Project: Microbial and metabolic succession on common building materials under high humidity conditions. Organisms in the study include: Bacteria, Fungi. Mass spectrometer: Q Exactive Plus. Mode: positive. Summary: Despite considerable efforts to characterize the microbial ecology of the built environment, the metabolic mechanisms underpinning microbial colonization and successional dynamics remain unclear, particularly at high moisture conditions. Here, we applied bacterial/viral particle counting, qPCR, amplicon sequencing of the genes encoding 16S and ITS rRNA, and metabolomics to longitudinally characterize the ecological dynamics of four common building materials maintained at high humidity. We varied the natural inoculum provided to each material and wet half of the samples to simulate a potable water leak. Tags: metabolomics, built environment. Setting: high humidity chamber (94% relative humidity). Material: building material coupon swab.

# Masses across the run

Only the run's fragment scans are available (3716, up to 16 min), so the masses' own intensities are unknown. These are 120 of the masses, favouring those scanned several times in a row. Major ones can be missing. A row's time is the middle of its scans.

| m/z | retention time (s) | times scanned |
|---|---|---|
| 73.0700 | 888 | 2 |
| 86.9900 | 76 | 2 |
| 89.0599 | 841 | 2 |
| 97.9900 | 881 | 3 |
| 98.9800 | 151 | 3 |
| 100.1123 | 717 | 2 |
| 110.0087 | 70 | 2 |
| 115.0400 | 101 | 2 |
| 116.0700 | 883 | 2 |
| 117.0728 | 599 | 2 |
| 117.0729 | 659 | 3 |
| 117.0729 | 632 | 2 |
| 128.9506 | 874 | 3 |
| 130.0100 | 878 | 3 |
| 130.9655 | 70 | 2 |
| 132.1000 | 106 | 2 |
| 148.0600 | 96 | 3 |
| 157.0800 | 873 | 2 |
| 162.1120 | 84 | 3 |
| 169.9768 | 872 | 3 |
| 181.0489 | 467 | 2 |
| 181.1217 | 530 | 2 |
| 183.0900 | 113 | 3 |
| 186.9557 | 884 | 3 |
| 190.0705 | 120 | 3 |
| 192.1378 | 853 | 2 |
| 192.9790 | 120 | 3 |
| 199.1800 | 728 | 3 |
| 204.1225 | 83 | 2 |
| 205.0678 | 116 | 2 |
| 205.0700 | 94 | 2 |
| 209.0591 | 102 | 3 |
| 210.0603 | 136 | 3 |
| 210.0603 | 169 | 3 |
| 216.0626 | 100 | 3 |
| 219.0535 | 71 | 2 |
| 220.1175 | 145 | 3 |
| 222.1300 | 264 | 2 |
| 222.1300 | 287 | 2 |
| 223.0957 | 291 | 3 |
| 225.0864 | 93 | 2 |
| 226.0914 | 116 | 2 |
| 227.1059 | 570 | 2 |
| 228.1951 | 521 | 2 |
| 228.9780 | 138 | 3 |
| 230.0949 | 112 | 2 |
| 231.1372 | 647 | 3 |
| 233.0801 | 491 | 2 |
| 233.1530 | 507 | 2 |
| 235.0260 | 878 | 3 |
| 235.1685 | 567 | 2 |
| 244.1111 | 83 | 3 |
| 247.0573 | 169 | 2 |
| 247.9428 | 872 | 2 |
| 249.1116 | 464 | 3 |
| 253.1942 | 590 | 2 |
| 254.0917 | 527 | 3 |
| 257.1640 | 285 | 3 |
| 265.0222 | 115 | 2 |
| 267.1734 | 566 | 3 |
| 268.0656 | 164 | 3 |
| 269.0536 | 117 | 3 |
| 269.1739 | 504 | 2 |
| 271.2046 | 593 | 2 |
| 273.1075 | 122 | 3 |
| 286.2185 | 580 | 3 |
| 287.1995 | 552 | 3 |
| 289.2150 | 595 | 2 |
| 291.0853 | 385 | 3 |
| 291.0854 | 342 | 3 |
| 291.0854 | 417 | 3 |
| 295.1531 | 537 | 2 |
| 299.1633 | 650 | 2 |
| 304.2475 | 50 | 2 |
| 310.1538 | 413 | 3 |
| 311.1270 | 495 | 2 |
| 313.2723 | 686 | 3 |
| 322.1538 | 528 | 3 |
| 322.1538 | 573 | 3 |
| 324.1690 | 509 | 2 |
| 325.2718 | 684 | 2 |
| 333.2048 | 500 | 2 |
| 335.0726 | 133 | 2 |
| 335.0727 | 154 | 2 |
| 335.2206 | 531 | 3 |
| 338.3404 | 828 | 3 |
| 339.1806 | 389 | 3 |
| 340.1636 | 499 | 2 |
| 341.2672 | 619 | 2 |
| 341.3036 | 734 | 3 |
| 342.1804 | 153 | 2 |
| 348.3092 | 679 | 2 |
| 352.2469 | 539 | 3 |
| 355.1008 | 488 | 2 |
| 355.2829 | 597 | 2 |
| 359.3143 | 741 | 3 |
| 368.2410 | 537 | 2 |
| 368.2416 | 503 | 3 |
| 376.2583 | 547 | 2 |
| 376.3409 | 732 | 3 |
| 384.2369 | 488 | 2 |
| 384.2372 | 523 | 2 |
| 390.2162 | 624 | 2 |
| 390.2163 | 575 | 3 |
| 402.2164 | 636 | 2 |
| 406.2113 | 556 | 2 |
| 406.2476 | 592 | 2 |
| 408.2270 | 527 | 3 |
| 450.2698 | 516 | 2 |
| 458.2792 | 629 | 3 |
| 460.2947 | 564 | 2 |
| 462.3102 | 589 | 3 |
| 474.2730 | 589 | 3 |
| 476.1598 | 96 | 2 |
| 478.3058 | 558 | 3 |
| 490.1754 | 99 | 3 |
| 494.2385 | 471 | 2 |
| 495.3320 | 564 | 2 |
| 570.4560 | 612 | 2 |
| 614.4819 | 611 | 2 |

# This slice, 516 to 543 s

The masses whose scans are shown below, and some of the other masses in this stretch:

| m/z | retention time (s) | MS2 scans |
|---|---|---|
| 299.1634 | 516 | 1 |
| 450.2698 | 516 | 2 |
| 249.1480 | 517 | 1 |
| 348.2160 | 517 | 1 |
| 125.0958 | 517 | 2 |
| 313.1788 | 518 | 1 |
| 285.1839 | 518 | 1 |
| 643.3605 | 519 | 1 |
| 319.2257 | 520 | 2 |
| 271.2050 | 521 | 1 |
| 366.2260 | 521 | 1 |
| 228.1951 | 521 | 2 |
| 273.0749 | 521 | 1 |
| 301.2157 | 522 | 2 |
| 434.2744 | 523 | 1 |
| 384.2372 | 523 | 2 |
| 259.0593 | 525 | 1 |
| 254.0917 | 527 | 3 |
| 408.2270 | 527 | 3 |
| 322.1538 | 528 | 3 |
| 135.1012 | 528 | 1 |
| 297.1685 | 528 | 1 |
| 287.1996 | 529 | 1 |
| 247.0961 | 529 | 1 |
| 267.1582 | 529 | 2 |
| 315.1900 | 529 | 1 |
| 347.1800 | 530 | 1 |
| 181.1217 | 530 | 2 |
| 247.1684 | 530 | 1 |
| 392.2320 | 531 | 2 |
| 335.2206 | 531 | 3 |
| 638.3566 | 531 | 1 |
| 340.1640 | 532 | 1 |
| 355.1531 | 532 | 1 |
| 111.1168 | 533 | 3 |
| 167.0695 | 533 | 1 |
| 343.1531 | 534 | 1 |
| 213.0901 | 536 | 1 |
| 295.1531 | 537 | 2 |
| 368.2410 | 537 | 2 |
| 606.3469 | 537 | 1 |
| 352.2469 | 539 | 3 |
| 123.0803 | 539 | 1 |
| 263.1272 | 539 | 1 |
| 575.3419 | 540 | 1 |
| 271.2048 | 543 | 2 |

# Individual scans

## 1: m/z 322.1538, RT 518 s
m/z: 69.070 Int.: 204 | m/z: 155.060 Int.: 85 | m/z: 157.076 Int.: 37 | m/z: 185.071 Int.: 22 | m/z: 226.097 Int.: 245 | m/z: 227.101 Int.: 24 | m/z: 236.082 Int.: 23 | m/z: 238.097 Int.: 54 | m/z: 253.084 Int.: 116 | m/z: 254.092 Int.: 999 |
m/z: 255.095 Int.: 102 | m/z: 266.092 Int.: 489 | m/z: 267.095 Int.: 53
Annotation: The ion is C19H20N3O2+. Confidence 1.00.
Peaks: 266.092 = C15H12N3O2+ (loss of C4H8); 254.092 = C14H12N3O2+ (loss of C5H8); 253.084 = C14H11N3O2+•; 238.097 = C14H12N3O+ (loss of C5H8O); 226.097 = C13H12N3O+ (loss of C6H8O); 155.060 = C10H7N2+ (loss of C9H13NO2); 69.070 = C5H9+

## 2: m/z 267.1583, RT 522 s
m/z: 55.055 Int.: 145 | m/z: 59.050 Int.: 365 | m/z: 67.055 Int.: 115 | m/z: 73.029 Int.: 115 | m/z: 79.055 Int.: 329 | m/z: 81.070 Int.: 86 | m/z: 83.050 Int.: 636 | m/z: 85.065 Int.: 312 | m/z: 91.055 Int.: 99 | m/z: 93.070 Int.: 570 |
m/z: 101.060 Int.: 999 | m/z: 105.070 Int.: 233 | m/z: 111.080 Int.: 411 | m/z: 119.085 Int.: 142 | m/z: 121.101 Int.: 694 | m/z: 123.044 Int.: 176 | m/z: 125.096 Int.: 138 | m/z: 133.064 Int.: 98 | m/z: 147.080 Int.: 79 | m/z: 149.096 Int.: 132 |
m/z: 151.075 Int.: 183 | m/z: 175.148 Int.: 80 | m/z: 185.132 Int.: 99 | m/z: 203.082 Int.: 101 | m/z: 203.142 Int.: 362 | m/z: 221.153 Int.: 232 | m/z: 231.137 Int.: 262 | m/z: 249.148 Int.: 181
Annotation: The ion is C15H23O4+. Confidence 1.00.
Peaks: 249.148 = C15H21O3+ (loss of H2O); 231.137 = C15H19O2+ (loss of 2 H2O); 221.153 = C14H21O2+ (loss of CH2O2); 203.142 = C14H19O+ (loss of CH2O2 + H2O); 185.132 = C14H17+; 175.148 = C13H19+ (loss of C2H4O4); 151.075 = C9H11O2+ (loss of C6H12O2); 149.096 = C10H13O+ (loss of C5H10O3); 147.080 = C10H11O+ (loss of C5H12O3); 133.064 = C9H9O+ (loss of C6H14O3); 125.096 = C8H13O+ (loss of C7H10O3); 123.044 = C7H7O2+ (loss of C8H16O2); 121.101 = C9H13+ (loss of C6H10O4); 119.085 = C9H11+ (loss of C6H12O4); 111.080 = C7H11O+ (loss of C8H12O3); 105.070 = C8H9+ (loss of C7H14O4); 101.060 = C5H9O2+ (loss of C10H14O2); 93.070 = C7H9+ (loss of C8H14O4); 91.055 = C7H7+ (loss of C8H16O4); 85.065 = C5H9O+ (loss of C10H14O3); 83.050 = C5H7O+ (loss of C10H16O3); 81.070 = C6H9+ (loss of C9H14O4); 79.055 = C6H7+ (loss of C9H16O4); 73.029 = C3H5O2+ (loss of C12H18O2); 67.055 = C5H7+; 59.050 = C3H7O+; 55.055 = C4H7+

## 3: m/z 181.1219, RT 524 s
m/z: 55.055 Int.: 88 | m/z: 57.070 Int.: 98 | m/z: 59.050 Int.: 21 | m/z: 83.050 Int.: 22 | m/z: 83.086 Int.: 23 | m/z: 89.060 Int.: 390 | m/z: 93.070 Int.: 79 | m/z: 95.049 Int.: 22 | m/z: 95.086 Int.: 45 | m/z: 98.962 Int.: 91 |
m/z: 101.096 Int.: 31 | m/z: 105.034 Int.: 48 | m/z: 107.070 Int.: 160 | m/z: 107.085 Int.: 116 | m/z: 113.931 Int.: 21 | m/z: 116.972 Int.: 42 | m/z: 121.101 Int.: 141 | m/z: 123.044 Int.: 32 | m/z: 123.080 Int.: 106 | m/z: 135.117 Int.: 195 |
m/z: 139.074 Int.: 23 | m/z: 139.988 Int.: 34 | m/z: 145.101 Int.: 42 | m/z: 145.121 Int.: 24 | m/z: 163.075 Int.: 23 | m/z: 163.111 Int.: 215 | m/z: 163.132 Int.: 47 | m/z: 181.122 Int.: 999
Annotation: The ion is C11H17O2+. Confidence 1.00.
Peaks: 181.122 = C11H17O2+ precursor; 163.111 = C11H15O+ (loss of H2O); 145.101 = C11H13+ (loss of 2 H2O); 139.074 = C8H11O2+ (loss of C3H6); 135.117 = C10H15+ (loss of CH2O2); 123.080 = C8H11O+ (loss of C3H6O); 123.044 = C7H7O2+ (loss of C4H10); 121.101 = C9H13+ (loss of C2H4O2); 107.085 = C8H11+ (loss of C3H6O2); 101.096 = C6H13O+ (loss of C5H4O); 95.086 = C7H11+ (loss of C4H6O2); 95.049 = C6H7O+ (loss of C5H10O); 93.070 = C7H9+ (loss of C4H8O2); 83.086 = C6H11+ (loss of C5H6O2); 83.050 = C5H7O+ (loss of C6H10O); 59.050 = C3H7O+ (loss of C8H10O); 57.070 = C4H9+ (loss of C7H8O2); 55.055 = C4H7+ (loss of C7H10O2)

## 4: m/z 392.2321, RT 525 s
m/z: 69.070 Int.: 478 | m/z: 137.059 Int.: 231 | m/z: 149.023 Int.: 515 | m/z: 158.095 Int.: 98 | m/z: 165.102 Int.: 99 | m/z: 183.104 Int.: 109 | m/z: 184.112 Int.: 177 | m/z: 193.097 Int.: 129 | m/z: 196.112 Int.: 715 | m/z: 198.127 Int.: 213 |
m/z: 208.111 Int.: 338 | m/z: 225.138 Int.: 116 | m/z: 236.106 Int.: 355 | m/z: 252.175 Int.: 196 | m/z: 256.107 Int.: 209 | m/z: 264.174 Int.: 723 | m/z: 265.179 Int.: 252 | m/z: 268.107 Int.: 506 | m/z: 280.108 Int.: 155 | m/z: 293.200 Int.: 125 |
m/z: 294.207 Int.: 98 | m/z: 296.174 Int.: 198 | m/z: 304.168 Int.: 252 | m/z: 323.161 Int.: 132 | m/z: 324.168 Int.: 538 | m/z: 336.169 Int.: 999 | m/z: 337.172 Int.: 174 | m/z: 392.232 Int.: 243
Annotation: C24H30N3O2+; most likely C24H29N3O2 as [M+H]+. No structure assigned. Confidence 0.98.
Possible structures for C24H29N3O2 [M+H]+ (probability): Neoechinulin D, C=CC(C)(C)c1[nH]c2cc(CC=C(C)C)ccc2c1C=C1N=C(O)C(C)N=C1O, p=0.07; isoechinulin A, C=CC(C)(C)c1[nH]c2ccc(CC=C(C)C)cc2c1C=C1NC(=O)C(C)NC1=O, p=0.06; variecolorin G, C=CC(C)(C)c1[nH]c2c(CC=C(C)C)cccc2c1C=C1N=C(O)C(C)N=C1O, p=0.03; other, p=0.84
Peaks: 392.232 = C24H30N3O2+ precursor; 336.169 = C20H22N3O2+ (loss of C4H8); 323.161 = C19H21N3O2+•; 304.168 = C21H22NO+ (loss of C3H8N2O); 296.174 = C18H22N3O+ (loss of C6H8O); 293.200 = C20H25N2+ (loss of C4H5NO2); 280.108 = C16H14N3O2+ (loss of C8H16); 268.107 = C15H14N3O2+ (loss of C9H16); 264.174 = C19H22N+ (loss of C5H8N2O2); 256.107 = C14H14N3O2+ (loss of C10H16); 252.175 = C18H22N+ (loss of C6H8N2O2); 236.106 = C16H14NO+ (loss of C8H16N2O); 225.138 = C15H17N2+ (loss of C9H13NO2); 208.111 = C15H14N+ (loss of C9H16N2O2); 198.127 = C14H16N+ (loss of C10H14N2O2); 196.112 = C14H14N+ (loss of C10H16N2O2); 193.097 = C10H13N2O2+ (loss of C14H17N); 184.112 = C13H14N+; 183.104 = C13H13N+•; 165.102 = C9H13N2O+; 158.095 = C11H12N+; 137.059 = C8H9O2+; 69.070 = C5H9+

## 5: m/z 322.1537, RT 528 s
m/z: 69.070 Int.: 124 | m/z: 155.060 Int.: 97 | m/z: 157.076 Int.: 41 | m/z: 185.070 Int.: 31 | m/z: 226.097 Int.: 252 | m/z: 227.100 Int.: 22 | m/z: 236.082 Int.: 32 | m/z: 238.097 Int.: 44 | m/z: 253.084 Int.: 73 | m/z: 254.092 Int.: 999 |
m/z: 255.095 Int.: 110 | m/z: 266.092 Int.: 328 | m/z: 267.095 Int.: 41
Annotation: The ion is C19H20N3O2+. Confidence 1.00.
Peaks: 266.092 = C15H12N3O2+ (loss of C4H8); 254.092 = C14H12N3O2+ (loss of C5H8); 238.097 = C14H12N3O+ (loss of C5H8O); 226.097 = C13H12N3O+ (loss of C6H8O); 157.076 = C10H9N2+ (loss of C9H11NO2); 155.060 = C10H7N2+ (loss of C9H13NO2); 69.070 = C5H9+

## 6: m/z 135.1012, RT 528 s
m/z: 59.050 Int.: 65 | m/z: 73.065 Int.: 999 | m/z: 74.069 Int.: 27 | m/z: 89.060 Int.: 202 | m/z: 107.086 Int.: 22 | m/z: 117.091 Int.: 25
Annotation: The ion is C6H15O3+. Confidence 1.00.
Peaks: 89.060 = C4H9O2+ (loss of C2H6O); 73.065 = C4H9O+ (loss of C2H6O2); 59.050 = C3H7O+ (loss of C3H8O2)

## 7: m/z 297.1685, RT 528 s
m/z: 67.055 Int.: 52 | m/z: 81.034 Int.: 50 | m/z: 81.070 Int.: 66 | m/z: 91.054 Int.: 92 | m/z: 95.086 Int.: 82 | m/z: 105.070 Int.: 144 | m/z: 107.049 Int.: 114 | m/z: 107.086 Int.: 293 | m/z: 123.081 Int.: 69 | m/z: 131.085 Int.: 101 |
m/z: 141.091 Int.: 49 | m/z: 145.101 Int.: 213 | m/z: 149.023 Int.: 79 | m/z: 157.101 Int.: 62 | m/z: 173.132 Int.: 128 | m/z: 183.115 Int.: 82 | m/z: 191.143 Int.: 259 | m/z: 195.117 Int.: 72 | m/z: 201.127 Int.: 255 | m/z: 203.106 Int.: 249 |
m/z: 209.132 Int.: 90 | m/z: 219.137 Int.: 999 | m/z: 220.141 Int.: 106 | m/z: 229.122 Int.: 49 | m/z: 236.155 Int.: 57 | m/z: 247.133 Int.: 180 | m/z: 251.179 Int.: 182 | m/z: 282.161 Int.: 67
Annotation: C16H25O5+; most likely C16H24O5 as [M+H]+. No structure assigned. Confidence 0.92.
Peaks: 247.133 = C15H19O3+; 229.122 = C15H17O2+; 219.137 = C14H19O2+ (loss of C2H6O3); 203.106 = C13H15O2+; 201.127 = C14H17O+; 195.117 = C15H15+; 191.143 = C13H19O+ (loss of C3H6O4); 173.132 = C13H17+ (loss of C3H8O5); 157.101 = C12H13+; 149.023 = C8H5O3+; 145.101 = C11H13+ (loss of C5H12O5); 141.091 = C8H13O2+ (loss of C8H12O3); 131.085 = C10H11+ (loss of C6H14O5); 123.081 = C8H11O+ (loss of C8H14O4); 107.086 = C8H11+ (loss of C8H14O5); 107.049 = C7H7O+ (loss of C9H18O4); 105.070 = C8H9+ (loss of C8H16O5); 95.086 = C7H11+; 91.054 = C7H7+; 81.070 = C6H9+; 81.034 = C5H5O+; 67.055 = C5H7+

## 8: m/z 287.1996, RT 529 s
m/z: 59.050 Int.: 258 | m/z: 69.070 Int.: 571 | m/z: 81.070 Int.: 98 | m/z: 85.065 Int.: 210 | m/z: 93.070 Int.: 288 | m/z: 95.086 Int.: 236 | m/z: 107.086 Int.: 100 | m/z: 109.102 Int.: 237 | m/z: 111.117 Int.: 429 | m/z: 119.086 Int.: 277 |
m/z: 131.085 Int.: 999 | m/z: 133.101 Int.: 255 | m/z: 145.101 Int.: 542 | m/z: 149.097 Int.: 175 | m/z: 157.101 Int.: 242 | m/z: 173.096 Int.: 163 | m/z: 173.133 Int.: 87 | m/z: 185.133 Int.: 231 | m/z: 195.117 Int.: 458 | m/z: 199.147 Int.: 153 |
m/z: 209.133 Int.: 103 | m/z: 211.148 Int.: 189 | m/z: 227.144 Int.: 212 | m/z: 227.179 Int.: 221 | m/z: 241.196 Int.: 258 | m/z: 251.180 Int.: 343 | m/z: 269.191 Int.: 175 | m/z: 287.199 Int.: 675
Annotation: The ion is C19H27O2+. Confidence 0.99.
Peaks: 287.199 = C19H27O2+ precursor; 269.191 = C19H25O+ (loss of H2O); 251.180 = C19H23+ (loss of 2 H2O); 241.196 = C18H25+ (loss of CH2O2); 227.179 = C17H23+ (loss of C2H4O2); 227.144 = C16H19O+ (loss of C3H8O); 211.148 = C16H19+ (loss of C3H8O2); 209.133 = C16H17+; 199.147 = C15H19+ (loss of C4H8O2); 185.133 = C14H17+ (loss of C5H10O2); 173.133 = C13H17+ (loss of C6H10O2); 173.096 = C12H13O+ (loss of C7H14O); 157.101 = C12H13+ (loss of C7H14O2); 149.097 = C10H13O+ (loss of C9H14O); 145.101 = C11H13+ (loss of C8H14O2); 133.101 = C10H13+ (loss of C9H14O2); 131.085 = C10H11+ (loss of C9H16O2); 119.086 = C9H11+ (loss of C10H16O2); 111.117 = C8H15+ (loss of C11H12O2); 109.102 = C8H13+ (loss of C11H14O2); 107.086 = C8H11+ (loss of C11H16O2); 95.086 = C7H11+ (loss of C12H16O2); 93.070 = C7H9+ (loss of C12H18O2); 85.065 = C5H9O+; 81.070 = C6H9+; 69.070 = C5H9+; 59.050 = C3H7O+

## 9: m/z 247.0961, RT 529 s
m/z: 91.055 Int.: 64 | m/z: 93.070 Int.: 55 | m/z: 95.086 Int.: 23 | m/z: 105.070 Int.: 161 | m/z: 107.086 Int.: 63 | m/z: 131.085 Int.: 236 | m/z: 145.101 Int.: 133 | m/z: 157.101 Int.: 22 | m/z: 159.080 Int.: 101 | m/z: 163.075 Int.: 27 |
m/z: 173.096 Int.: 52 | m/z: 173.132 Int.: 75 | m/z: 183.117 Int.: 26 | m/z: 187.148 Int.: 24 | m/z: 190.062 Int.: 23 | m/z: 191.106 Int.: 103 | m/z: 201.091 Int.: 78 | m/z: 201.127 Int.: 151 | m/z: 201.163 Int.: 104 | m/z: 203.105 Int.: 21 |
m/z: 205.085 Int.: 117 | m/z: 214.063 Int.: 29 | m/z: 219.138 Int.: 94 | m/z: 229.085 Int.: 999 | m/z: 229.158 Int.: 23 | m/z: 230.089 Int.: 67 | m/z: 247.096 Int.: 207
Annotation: C14H15O4+; most likely C14H14O4 as [M+H]+. No structure assigned. Confidence 1.00.
Possible structures for C14H14O4 [M+H]+ (probability): Torachrysone, COc1cc(O)c2c(O)c(C(C)=O)c(C)cc2c1, p=0.40; 1-(1,8-dihydroxy-5-methoxy-3-methylnaphthalen-2-yl)ethanone, COc1ccc(O)c2c(O)c(C(C)=O)c(C)cc12, p=0.04; 6-acetyl-4-ethyl-5-hydroxy-7-methyl-2H-chromen-2-one, CCc1cc(=O)oc2cc(C)c(C(C)=O)c(O)c12, p=0.04; other, p=0.52
Peaks: 247.096 = C14H15O4+ precursor; 229.085 = C14H13O3+ (loss of H2O); 205.085 = C12H13O3+ (loss of C2H2O); 201.091 = C13H13O2+ (loss of CH2O2); 191.106 = C12H15O2+ (loss of C2O2); 173.096 = C12H13O+ (loss of C2H2O3); 159.080 = C11H11O+ (loss of C3H4O3); 145.101 = C11H13+ (loss of C3H2O4); 131.085 = C10H11+ (loss of C4H4O4); 107.086 = C8H11+ (loss of C6H4O4); 105.070 = C8H9+ (loss of C6H6O4); 93.070 = C7H9+ (loss of C7H6O4); 91.055 = C7H7+ (loss of C7H8O4)

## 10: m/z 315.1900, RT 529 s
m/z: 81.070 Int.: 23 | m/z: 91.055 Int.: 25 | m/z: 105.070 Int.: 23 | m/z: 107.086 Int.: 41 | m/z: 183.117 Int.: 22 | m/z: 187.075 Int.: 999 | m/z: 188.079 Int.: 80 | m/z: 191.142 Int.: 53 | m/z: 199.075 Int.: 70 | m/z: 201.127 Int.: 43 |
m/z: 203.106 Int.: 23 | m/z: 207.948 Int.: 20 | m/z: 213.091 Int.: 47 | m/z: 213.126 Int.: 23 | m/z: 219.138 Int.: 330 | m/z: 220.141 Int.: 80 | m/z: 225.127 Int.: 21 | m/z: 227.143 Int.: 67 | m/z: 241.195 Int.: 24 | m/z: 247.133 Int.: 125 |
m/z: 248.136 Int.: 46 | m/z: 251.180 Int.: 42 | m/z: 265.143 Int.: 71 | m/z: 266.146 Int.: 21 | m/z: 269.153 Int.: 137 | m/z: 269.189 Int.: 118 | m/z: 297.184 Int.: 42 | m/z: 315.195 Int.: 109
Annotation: Likely calcium adduct ion: CaC15H33NOS+. Confidence 0.50.

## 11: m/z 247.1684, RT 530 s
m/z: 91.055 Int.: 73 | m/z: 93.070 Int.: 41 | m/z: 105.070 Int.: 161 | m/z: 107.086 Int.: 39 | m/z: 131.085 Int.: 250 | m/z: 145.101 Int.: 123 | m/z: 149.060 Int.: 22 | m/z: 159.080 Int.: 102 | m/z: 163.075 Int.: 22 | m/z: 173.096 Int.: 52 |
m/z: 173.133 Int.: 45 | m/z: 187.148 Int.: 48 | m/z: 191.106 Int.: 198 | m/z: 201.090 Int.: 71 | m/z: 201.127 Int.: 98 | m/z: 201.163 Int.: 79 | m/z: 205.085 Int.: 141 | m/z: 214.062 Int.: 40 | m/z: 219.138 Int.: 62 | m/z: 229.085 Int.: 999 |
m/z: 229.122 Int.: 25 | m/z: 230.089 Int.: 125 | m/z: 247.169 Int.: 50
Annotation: Tentative composition C16H23O2+. Some main peaks are unassigned, so the spectrum may be mixed.

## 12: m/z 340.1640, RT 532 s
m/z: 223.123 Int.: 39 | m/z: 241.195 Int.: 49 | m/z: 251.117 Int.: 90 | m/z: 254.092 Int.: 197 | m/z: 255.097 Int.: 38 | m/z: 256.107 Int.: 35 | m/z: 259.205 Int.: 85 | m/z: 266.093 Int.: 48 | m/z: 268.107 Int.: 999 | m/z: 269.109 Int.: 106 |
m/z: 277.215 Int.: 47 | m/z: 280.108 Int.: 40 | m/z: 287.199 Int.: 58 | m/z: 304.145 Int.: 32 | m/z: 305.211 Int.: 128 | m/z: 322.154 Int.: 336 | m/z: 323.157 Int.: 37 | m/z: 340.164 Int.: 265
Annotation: Tentative composition C19H22N3O3+. Confidence 0.83.
Peaks: 340.164 = C19H22N3O3+ precursor; 322.154 = C19H20N3O2+ (loss of H2O); 280.108 = C16H14N3O2+ (loss of C3H8O); 268.107 = C15H14N3O2+ (loss of C4H8O); 266.093 = C15H12N3O2+ (loss of C4H10O); 254.092 = C14H12N3O2+ (loss of C5H10O); 251.117 = C16H15N2O+ (loss of C3H7NO2)

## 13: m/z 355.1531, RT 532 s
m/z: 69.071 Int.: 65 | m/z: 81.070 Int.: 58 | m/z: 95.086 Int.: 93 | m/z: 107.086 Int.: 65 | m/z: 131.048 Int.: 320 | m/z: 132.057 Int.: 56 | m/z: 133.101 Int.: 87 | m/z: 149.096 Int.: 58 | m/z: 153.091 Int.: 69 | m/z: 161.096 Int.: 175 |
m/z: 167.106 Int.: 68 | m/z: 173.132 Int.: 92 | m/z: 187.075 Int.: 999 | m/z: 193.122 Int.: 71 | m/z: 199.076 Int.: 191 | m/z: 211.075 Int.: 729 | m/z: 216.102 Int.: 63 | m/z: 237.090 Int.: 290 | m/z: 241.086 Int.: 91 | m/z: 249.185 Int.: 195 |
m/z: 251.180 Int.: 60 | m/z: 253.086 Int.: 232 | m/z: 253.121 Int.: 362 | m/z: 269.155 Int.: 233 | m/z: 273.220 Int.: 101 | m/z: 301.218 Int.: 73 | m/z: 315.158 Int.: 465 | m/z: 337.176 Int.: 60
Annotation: Tentative composition C21H23O5+. Confidence 0.78.
Peaks: 269.155 = C18H21O2+ (loss of C3H2O3); 253.121 = C17H17O2+ (loss of C4H6O3); 253.086 = C16H13O3+ (loss of C5H10O2); 241.086 = C15H13O3+ (loss of C6H10O2); 237.090 = C16H13O2+ (loss of C5H10O3); 211.075 = C14H11O2+ (loss of C7H12O3); 199.076 = C13H11O2+ (loss of C8H12O3); 193.122 = C12H17O2+ (loss of C9H6O3); 187.075 = C12H11O2+ (loss of C9H12O3); 173.132 = C13H17+ (loss of C8H6O5); 167.106 = C10H15O2+ (loss of C11H8O3); 161.096 = C11H13O+ (loss of C10H10O4); 153.091 = C9H13O2+; 149.096 = C10H13O+; 133.101 = C10H13+; 131.048 = C9H7O+; 107.086 = C8H11+; 95.086 = C7H11+; 81.070 = C6H9+; 69.071 = C5H9+

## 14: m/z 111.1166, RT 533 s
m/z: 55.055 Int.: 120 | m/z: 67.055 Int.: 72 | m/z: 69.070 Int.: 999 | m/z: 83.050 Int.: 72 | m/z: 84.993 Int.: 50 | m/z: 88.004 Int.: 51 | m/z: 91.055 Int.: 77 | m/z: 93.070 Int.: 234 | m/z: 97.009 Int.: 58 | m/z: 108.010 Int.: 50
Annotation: The ion is C8H15+. Confidence 1.00.
Peaks: 69.070 = C5H9+ (loss of C3H6); 67.055 = C5H7+ (loss of C3H8); 55.055 = C4H7+ (loss of C4H8)

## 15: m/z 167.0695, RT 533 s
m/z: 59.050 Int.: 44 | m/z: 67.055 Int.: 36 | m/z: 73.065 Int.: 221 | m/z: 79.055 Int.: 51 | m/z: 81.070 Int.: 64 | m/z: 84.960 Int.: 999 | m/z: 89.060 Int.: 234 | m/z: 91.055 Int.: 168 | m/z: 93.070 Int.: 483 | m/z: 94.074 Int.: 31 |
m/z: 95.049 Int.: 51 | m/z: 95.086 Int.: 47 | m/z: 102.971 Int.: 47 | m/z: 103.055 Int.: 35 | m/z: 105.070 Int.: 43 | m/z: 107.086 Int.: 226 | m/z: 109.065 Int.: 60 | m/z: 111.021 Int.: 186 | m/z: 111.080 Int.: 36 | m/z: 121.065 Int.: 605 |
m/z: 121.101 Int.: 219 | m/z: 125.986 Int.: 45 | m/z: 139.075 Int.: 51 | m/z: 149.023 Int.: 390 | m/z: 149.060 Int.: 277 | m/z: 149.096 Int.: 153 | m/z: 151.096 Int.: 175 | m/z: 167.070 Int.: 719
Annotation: C9H11O3+; most likely C9H10O3 as [M+H]+. No structure assigned.

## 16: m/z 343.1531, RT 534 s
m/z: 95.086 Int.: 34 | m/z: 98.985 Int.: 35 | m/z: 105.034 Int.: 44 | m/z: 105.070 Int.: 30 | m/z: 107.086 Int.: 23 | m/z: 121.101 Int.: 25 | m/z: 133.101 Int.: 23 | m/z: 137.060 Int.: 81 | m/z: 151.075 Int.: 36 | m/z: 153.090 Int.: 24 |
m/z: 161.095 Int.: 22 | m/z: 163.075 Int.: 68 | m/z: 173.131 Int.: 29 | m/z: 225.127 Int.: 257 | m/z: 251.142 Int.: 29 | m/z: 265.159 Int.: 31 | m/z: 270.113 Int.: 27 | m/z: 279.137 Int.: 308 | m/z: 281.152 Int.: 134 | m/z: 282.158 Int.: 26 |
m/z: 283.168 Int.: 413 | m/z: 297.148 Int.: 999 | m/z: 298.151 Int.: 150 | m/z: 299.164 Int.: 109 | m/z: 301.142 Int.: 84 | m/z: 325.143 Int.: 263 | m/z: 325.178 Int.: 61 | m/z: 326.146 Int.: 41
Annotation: The ion is C20H23O5+. Confidence 0.99.
Peaks: 325.143 = C20H21O4+ (loss of H2O); 301.142 = C18H21O4+ (loss of C2H2O); 299.164 = C19H23O3+ (loss of CO2); 297.148 = C19H21O3+ (loss of CH2O2); 281.152 = C19H21O2+ (loss of CH2O3); 279.137 = C19H19O2+ (loss of CH2O2 + H2O); 225.127 = C16H17O+ (loss of C4H6O4); 163.075 = C10H11O2+ (loss of C10H12O3); 137.060 = C8H9O2+; 105.034 = C7H5O+

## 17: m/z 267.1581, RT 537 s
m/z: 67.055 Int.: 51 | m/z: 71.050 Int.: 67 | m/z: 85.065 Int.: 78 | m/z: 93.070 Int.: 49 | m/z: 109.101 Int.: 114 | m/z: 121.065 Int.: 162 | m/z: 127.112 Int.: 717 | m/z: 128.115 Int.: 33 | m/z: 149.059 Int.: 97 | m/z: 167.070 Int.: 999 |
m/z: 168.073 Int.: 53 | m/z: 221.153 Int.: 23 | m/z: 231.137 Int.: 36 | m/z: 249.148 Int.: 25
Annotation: The ion is C15H23O4+. Confidence 1.00.
Peaks: 167.070 = C9H11O3+ (loss of C6H12O); 149.059 = C9H9O2+ (loss of C6H14O2); 127.112 = C8H15O+ (loss of C7H8O3); 121.065 = C8H9O+ (loss of C7H14O3); 109.101 = C8H13+ (loss of C7H10O4); 93.070 = C7H9+ (loss of C8H14O4); 85.065 = C5H9O+ (loss of C10H14O3); 71.050 = C4H7O+ (loss of C11H16O3); 67.055 = C5H7+

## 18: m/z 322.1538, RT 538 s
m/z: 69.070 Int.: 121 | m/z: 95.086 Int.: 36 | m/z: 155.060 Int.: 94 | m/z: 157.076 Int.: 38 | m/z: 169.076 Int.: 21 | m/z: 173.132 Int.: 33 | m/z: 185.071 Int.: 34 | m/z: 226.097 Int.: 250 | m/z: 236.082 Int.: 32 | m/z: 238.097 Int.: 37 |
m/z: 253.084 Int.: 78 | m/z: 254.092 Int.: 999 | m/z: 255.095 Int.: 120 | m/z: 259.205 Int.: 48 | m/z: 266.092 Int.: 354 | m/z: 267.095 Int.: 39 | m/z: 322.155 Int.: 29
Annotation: The ion is C19H20N3O2+. Confidence 1.00. Likely class: Indoles and derivatives.
Peaks: 322.155 = C19H20N3O2+ precursor; 266.092 = C15H12N3O2+ (loss of C4H8); 254.092 = C14H12N3O2+ (loss of C5H8); 226.097 = C13H12N3O+ (loss of C6H8O); 155.060 = C10H7N2+ (loss of C9H13NO2); 69.070 = C5H9+

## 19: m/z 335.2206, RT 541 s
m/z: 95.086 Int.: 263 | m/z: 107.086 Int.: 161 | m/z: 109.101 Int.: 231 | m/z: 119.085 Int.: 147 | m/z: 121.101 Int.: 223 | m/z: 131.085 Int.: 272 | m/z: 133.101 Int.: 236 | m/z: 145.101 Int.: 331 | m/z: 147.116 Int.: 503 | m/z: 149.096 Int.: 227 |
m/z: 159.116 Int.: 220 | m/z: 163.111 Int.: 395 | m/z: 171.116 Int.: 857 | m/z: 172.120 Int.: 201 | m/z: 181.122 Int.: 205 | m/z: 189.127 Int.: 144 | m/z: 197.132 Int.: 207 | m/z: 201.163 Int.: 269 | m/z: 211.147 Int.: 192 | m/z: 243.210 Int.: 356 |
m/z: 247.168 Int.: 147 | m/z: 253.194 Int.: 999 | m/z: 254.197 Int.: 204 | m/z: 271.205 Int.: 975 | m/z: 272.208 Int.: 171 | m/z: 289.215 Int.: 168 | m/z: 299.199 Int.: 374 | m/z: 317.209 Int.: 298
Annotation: C20H31O4+; most likely C20H30O4 as [M+H]+. No structure assigned. Confidence 0.98.
Peaks: 317.209 = C20H29O3+ (loss of H2O); 289.215 = C19H29O2+ (loss of CH2O2); 271.205 = C19H27O+ (loss of CH2O2 + H2O); 253.194 = C19H25+; 247.168 = C16H23O2+ (loss of C4H8O2); 243.210 = C18H27+ (loss of C2H4O4); 201.163 = C15H21+ (loss of C5H10O4); 189.127 = C13H17O+ (loss of C7H14O3); 181.122 = C11H17O2+ (loss of C9H14O2); 171.116 = C13H15+ (loss of C7H16O4); 163.111 = C11H15O+ (loss of C9H16O3); 159.116 = C12H15+ (loss of C8H16O4); 149.096 = C10H13O+ (loss of C10H18O3); 147.116 = C11H15+ (loss of C9H16O4); 145.101 = C11H13+ (loss of C9H18O4); 133.101 = C10H13+; 131.085 = C10H11+; 121.101 = C9H13+; 119.085 = C9H11+; 109.101 = C8H13+; 107.086 = C8H11+; 95.086 = C7H11+

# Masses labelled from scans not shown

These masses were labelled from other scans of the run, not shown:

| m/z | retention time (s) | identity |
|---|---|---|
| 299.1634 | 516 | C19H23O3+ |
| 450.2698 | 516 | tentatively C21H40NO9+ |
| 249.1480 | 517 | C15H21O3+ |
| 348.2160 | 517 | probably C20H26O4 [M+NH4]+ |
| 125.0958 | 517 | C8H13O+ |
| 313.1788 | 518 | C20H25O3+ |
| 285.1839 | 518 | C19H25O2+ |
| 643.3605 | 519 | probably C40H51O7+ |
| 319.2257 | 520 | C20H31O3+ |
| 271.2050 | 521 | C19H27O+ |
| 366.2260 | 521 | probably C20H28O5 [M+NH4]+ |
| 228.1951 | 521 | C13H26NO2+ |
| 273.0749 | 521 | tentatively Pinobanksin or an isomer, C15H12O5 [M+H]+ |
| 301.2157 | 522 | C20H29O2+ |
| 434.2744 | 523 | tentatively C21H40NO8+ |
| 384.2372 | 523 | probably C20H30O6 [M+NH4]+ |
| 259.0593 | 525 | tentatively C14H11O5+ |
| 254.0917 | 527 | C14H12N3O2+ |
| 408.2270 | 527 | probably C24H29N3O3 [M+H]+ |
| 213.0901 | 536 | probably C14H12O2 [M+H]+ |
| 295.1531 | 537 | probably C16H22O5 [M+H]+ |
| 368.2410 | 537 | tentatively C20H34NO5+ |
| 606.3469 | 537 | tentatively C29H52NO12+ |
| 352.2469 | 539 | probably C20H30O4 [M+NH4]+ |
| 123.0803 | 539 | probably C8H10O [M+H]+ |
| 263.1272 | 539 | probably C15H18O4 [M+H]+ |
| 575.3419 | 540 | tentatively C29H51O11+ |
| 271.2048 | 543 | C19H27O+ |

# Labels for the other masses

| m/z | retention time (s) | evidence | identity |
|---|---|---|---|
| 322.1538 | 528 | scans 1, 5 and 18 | C19H20N3O2+ |
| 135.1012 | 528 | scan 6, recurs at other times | C6H15O3+ (perhaps background, or a peak's tail) |
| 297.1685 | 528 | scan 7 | probably C16H24O5 [M+H]+ |
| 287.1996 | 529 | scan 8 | C19H27O2+ |
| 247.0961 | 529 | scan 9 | probably C14H14O4 [M+H]+ |
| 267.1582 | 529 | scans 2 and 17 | C15H23O4+ |
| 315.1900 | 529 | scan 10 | probably a calcium adduct ion |
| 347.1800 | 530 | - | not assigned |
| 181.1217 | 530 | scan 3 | C11H17O2+ |
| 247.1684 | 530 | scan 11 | tentatively C16H23O2+ (the spectrum may be mixed) |
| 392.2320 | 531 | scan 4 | probably C24H29N3O2 [M+H]+ |
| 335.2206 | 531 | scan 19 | probably C20H30O4 [M+H]+ |
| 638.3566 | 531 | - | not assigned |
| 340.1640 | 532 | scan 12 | tentatively C19H22N3O3+ |
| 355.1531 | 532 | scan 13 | tentatively C21H23O5+ |
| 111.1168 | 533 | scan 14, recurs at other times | C8H15+ (perhaps background, or a peak's tail) |
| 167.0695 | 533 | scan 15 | probably C9H10O3 [M+H]+ |
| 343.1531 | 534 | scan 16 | C20H23O5+ |